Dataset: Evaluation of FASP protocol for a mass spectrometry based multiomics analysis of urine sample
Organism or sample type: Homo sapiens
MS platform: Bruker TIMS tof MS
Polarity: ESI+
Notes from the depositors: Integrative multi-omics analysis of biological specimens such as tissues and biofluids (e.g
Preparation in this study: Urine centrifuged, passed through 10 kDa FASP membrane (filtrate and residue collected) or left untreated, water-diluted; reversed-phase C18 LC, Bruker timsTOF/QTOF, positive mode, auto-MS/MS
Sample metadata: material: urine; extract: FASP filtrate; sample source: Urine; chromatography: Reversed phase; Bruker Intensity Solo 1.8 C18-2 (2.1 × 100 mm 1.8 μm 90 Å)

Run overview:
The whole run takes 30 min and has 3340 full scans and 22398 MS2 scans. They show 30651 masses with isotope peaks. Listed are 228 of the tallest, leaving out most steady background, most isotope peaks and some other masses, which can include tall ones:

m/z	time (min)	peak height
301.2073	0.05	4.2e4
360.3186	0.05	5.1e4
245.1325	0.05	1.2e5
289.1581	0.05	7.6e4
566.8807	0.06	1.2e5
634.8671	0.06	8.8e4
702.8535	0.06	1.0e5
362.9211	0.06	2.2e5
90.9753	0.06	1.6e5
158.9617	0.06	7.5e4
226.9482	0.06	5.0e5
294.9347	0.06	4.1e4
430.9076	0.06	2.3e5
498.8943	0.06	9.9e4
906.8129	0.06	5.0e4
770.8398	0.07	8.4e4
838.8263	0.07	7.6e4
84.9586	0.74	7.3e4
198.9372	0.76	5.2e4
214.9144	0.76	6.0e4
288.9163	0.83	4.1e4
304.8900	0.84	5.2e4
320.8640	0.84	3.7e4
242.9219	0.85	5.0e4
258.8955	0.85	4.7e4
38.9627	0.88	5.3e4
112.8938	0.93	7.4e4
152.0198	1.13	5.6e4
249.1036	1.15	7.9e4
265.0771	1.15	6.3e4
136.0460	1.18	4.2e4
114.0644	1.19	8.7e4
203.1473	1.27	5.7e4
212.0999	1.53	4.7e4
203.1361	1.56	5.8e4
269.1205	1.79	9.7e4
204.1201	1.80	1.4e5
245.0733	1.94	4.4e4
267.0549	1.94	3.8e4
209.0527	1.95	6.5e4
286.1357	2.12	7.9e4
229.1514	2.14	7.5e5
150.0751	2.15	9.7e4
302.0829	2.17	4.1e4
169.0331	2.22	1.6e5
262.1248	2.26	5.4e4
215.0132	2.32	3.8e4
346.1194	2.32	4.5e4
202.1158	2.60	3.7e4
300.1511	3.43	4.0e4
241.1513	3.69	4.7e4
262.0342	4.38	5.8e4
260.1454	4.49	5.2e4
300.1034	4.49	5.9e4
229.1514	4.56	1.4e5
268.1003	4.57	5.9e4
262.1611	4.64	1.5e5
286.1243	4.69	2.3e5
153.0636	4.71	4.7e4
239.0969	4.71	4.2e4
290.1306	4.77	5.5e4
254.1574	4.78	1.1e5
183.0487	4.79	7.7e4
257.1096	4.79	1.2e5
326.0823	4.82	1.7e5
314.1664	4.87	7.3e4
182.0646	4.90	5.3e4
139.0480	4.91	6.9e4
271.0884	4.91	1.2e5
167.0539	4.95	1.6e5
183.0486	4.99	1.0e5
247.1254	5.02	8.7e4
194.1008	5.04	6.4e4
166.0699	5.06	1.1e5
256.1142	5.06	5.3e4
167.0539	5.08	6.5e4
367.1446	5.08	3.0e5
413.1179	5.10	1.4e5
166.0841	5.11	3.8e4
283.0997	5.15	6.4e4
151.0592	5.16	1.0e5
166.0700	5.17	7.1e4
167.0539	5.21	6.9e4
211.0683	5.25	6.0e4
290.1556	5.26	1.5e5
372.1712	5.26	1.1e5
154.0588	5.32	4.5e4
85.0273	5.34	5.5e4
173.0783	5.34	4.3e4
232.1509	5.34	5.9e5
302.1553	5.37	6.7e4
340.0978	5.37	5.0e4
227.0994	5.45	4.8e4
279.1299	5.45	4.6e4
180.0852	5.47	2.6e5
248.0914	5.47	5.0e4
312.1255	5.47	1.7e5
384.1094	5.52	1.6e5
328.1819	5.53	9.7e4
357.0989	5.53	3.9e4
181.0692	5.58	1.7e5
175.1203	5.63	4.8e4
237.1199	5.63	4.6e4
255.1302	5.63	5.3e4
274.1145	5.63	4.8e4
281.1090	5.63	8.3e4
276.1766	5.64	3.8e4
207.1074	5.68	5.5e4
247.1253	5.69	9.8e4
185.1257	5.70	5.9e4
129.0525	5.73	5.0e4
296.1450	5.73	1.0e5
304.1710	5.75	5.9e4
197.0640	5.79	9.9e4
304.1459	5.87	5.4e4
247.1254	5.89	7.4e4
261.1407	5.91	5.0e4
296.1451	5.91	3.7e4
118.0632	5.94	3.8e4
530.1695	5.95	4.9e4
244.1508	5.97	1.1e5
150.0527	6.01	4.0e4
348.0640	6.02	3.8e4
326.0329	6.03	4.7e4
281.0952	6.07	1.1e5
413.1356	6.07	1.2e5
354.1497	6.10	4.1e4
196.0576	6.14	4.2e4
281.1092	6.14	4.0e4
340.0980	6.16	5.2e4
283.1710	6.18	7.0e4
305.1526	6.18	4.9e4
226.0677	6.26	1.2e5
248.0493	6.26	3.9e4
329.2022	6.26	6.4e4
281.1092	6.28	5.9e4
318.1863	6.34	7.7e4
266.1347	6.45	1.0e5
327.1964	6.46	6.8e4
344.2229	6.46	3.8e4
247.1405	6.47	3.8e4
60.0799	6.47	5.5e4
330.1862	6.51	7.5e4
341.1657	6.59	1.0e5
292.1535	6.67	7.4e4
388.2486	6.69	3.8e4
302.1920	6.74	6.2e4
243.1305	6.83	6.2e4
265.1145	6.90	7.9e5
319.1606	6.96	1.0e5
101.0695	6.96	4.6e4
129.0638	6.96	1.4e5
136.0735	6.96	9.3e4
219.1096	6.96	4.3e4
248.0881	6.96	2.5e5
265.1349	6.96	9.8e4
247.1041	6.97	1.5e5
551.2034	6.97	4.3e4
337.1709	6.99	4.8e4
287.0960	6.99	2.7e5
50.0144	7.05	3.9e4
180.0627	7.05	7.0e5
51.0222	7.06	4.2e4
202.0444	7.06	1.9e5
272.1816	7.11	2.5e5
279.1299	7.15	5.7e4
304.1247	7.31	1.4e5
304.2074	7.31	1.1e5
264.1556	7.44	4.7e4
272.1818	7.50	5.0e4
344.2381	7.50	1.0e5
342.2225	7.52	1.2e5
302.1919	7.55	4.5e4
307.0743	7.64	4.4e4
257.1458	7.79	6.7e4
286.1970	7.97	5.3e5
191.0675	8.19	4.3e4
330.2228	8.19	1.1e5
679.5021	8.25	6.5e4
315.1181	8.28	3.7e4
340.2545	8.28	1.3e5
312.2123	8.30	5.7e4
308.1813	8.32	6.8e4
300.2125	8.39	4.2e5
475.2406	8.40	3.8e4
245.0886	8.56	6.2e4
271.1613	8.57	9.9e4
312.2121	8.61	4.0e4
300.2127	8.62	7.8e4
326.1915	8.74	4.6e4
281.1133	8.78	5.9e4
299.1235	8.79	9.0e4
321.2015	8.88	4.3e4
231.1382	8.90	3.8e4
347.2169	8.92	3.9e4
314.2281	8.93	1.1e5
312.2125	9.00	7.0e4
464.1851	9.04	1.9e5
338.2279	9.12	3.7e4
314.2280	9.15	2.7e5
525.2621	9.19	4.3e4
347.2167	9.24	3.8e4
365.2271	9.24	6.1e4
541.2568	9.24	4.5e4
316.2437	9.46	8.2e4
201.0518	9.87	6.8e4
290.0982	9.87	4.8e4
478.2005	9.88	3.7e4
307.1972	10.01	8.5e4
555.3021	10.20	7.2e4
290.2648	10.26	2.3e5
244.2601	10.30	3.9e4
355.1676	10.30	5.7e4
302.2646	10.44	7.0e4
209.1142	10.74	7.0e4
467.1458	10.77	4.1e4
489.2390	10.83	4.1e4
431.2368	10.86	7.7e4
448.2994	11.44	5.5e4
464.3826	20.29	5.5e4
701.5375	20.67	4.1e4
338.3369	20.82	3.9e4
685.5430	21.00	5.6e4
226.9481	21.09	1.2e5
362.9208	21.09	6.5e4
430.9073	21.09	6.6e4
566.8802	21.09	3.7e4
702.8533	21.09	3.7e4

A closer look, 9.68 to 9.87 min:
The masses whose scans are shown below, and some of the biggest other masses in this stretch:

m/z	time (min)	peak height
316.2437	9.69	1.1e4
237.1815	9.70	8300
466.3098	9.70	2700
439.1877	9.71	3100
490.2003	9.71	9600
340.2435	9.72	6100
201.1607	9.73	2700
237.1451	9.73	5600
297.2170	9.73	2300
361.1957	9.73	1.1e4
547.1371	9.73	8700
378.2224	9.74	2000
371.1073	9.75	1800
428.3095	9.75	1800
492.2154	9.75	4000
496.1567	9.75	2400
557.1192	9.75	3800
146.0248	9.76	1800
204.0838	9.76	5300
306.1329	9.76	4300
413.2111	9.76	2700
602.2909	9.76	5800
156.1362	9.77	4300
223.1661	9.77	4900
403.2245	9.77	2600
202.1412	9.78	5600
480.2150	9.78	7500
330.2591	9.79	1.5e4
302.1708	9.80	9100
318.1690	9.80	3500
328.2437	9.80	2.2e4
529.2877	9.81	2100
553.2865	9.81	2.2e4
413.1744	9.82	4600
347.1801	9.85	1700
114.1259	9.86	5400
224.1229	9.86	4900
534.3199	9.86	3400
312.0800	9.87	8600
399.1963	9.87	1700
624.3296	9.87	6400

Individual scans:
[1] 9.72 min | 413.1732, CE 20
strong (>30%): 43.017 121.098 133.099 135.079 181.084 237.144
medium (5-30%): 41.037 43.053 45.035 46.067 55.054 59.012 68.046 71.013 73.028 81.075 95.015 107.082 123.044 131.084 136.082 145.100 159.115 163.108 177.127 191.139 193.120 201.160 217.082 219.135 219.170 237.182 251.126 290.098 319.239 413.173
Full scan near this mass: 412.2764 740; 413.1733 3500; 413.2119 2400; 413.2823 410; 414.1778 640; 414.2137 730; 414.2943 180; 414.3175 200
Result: Losses from the precursor: C6H8O6 to 237.144. Fragments with one fitting formula: 73.028 C3H5O2+, 59.012 C2H3O2+, 55.054 C4H7+, 43.053 C3H7+, 43.017 C2H3O+. Candidate ion formulas, none certain: C15H29N2O11+, score 0.23.

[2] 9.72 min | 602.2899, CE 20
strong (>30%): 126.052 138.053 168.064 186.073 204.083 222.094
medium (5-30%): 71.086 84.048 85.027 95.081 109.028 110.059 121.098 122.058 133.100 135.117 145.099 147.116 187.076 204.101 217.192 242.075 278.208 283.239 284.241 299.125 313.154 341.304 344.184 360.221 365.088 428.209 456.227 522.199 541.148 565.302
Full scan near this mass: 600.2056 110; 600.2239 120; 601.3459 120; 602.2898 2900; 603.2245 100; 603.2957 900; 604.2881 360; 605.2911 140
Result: Fragments with one fitting formula: 135.117 C10H15+, 71.086 C5H11+.

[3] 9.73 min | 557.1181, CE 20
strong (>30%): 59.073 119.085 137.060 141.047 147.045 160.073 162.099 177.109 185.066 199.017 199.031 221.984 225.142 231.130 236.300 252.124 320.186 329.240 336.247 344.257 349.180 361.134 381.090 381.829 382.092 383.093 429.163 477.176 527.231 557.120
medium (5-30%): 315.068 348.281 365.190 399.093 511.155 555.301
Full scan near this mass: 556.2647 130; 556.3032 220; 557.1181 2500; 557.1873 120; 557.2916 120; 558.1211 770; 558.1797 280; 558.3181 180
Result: Losses from the precursor: C6H8O6 to 381.090. Fragments with one fitting formula: 119.085 C9H11+.

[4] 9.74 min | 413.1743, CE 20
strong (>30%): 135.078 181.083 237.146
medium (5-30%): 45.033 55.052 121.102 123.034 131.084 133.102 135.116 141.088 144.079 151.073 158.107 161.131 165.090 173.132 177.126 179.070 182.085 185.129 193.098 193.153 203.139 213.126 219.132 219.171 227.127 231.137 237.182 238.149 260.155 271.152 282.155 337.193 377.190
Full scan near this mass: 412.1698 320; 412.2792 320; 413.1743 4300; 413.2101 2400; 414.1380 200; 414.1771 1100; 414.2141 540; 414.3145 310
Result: Losses from the precursor: C6H8O6 to 237.146. Fragments with one fitting formula: 121.102 C9H13+, 45.033 C2H5O+. Candidate ion formulas, none certain: C15H29N2O11+, score 0.13.

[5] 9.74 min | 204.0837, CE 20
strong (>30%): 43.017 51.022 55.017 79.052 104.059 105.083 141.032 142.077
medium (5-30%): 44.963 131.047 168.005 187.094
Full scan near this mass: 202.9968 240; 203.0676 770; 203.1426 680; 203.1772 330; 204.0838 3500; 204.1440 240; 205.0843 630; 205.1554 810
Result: Fragments with one fitting formula: 55.017 C3H3O+, 43.017 C2H3O+. Candidate ion formulas, none certain: C8H14NO5+, score 0.16.

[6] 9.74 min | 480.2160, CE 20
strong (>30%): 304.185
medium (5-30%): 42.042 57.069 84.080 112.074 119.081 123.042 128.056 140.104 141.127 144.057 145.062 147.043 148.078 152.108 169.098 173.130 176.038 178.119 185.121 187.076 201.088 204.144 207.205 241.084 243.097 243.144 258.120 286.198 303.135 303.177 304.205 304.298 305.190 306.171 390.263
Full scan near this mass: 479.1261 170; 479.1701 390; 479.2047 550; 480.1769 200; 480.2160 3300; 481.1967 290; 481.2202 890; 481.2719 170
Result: Losses from the precursor: C6H8O6 to 304.185. Tentative composition C24H34NO9+. A better scan would help confirm this.

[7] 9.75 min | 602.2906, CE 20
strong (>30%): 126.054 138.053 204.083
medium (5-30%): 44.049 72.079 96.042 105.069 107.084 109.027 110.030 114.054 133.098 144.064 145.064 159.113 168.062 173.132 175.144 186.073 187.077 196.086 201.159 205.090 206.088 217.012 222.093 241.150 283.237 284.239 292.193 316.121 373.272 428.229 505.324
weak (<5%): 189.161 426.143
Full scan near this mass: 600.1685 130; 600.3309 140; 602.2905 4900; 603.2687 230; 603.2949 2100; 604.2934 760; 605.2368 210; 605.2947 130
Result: Tentative composition C29H48NO10S+.

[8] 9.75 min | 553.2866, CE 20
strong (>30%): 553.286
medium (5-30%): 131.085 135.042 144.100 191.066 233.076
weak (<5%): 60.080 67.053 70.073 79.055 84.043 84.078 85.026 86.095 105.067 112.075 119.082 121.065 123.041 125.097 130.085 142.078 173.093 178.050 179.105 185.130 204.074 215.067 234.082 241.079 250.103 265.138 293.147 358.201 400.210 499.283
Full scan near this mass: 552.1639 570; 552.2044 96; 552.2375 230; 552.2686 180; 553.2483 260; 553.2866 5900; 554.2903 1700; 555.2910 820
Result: Fragments with one fitting formula: 86.095 C5H12N+, 79.055 C6H7+, 60.080 C3H10N+.

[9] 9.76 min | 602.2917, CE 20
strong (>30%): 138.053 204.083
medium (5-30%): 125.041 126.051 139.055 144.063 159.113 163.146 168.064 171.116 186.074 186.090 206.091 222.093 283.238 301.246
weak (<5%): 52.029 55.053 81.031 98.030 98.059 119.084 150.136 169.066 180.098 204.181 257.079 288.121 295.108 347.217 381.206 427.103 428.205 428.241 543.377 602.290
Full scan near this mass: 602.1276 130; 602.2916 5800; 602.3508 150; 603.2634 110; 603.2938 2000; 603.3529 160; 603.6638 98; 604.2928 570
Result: Assigned ions: 168.064 C8H10NO3+, 144.063 C6H10NO3+, 138.053 C7H8NO2+. Tentative composition C29H48NO10S+.

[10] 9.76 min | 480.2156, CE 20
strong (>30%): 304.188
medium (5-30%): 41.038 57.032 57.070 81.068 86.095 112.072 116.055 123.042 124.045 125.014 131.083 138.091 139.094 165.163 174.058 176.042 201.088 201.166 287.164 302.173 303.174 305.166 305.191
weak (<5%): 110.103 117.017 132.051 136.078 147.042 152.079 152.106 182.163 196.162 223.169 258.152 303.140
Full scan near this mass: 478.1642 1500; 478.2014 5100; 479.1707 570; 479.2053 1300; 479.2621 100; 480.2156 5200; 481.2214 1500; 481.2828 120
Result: Losses from the precursor: C6H8O6 to 304.188. Tentative composition C24H34NO9+. A better scan would help confirm this.

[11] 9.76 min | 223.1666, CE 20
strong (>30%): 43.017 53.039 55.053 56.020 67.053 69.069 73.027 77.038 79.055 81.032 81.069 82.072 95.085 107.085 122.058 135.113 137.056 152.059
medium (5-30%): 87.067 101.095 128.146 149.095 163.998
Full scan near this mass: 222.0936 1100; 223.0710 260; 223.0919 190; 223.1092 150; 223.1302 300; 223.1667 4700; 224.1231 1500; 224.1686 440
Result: Tentative composition C14H23O2+.

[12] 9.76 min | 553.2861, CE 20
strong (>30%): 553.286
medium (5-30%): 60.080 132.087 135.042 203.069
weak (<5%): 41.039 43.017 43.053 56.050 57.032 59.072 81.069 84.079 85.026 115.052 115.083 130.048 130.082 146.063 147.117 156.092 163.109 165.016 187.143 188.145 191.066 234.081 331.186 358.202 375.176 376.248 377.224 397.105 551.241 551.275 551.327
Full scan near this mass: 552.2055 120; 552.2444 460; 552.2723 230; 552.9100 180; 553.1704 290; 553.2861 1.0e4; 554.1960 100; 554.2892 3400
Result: Fragments with one fitting formula: 60.080 C3H10N+, 57.032 C3H5O+, 56.050 C3H6N+, 43.053 C3H7+, 43.017 C2H3O+.

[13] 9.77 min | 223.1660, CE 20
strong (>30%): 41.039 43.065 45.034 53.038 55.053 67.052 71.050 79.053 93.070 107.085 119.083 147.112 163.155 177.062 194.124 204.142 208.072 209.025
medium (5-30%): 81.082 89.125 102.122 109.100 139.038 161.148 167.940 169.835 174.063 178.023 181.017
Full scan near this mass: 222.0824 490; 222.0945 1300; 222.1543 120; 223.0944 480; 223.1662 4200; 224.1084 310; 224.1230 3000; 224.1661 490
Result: Tentative composition C14H23O2+.

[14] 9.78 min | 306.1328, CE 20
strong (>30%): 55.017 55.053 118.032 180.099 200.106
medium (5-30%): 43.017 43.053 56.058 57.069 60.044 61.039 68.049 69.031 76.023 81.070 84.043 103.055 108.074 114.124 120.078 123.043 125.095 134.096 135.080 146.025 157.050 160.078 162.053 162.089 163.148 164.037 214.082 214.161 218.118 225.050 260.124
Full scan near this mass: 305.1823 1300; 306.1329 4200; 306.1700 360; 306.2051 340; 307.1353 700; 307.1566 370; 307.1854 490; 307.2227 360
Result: Losses from the precursor: C6H10O4 to 160.078. Fragments with one fitting formula: 60.044 C2H6NO+, 55.053 C4H7+, 55.017 C3H3O+, 43.053 C3H7+, 43.017 C2H3O+. Candidate ion formulas, none certain: C13H24NO5S+, score 0.52. If right, neutral C13H23NO5S, [M+H]+.

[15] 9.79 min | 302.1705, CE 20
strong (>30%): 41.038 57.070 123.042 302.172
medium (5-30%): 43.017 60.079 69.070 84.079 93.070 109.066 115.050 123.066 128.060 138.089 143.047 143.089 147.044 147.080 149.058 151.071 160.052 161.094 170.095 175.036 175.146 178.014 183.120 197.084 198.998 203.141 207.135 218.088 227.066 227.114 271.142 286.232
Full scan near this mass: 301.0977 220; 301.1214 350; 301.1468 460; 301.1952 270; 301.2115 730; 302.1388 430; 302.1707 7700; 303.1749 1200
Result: Tentative composition C18H24NO3+. A better scan would help confirm this.

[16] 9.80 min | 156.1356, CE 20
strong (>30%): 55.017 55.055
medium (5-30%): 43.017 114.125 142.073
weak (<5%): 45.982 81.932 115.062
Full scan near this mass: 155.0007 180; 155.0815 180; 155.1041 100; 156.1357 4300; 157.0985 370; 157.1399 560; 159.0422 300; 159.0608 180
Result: Losses from the precursor: C2H2O to 114.125. Ion formula C9H18NO+; adduct and structure open. A better scan would help confirm this.

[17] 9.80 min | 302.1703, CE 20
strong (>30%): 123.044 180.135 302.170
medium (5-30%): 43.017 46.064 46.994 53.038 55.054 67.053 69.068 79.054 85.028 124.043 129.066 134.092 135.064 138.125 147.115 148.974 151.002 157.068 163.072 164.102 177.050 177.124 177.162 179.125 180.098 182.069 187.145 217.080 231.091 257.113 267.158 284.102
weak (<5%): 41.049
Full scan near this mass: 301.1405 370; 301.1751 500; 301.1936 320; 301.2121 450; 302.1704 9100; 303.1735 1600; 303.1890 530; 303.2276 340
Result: Losses from the precursor: C2H7N to 257.113. Tentative composition C18H24NO3+. A better scan would help confirm this.

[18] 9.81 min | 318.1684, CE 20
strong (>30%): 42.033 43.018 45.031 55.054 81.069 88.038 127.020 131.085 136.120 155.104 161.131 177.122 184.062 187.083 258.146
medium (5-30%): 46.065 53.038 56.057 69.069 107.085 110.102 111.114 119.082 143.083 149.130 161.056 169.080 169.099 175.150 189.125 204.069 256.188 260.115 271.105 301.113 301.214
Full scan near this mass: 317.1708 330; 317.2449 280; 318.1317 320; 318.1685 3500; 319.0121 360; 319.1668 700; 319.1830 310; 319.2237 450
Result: Losses from the precursor: C2H4O2 to 258.146, C5H7NO3 to 189.125. Tentative composition C18H24NO4+. A better scan would help confirm this.

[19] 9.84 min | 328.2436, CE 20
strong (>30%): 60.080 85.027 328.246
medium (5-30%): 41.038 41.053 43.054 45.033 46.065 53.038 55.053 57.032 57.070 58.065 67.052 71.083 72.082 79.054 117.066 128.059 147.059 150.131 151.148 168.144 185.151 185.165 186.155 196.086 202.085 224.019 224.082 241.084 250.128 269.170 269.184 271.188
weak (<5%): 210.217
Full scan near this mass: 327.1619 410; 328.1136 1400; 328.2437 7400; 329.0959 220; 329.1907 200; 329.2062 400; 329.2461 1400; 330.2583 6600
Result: Losses from the precursor: C3H9N to 269.170. Fragments: 271.188 C15H27O4+, 85.027 C4H5O2+, 60.080 C3H10N+. Tentative composition C18H34NO4+.

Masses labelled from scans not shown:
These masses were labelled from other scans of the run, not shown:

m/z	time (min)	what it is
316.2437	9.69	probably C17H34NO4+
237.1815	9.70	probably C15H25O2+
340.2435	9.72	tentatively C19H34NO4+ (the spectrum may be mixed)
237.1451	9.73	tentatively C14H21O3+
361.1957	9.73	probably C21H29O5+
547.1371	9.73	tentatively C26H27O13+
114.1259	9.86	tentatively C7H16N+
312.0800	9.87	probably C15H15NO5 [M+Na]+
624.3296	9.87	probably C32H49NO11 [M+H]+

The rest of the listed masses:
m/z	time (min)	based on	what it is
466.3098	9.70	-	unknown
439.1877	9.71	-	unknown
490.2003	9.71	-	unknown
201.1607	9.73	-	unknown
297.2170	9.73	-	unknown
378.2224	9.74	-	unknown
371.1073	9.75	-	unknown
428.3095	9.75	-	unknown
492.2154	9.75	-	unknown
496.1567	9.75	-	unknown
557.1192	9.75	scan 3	unknown
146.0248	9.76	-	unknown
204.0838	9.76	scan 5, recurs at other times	unknown (perhaps background, or a peak's tail)
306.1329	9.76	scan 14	unknown
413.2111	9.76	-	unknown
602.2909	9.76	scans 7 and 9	tentatively C29H48NO10S+
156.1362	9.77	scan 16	probably C9H18NO+
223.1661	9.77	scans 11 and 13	tentatively C14H23O2+
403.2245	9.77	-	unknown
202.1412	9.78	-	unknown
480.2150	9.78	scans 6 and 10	tentatively C24H34NO9+
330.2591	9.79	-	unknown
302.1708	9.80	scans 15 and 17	tentatively C18H24NO3+
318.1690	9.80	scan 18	tentatively C18H24NO4+
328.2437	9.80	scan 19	tentatively C18H34NO4+
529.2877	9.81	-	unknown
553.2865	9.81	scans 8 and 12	unknown
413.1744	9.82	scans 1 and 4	unknown
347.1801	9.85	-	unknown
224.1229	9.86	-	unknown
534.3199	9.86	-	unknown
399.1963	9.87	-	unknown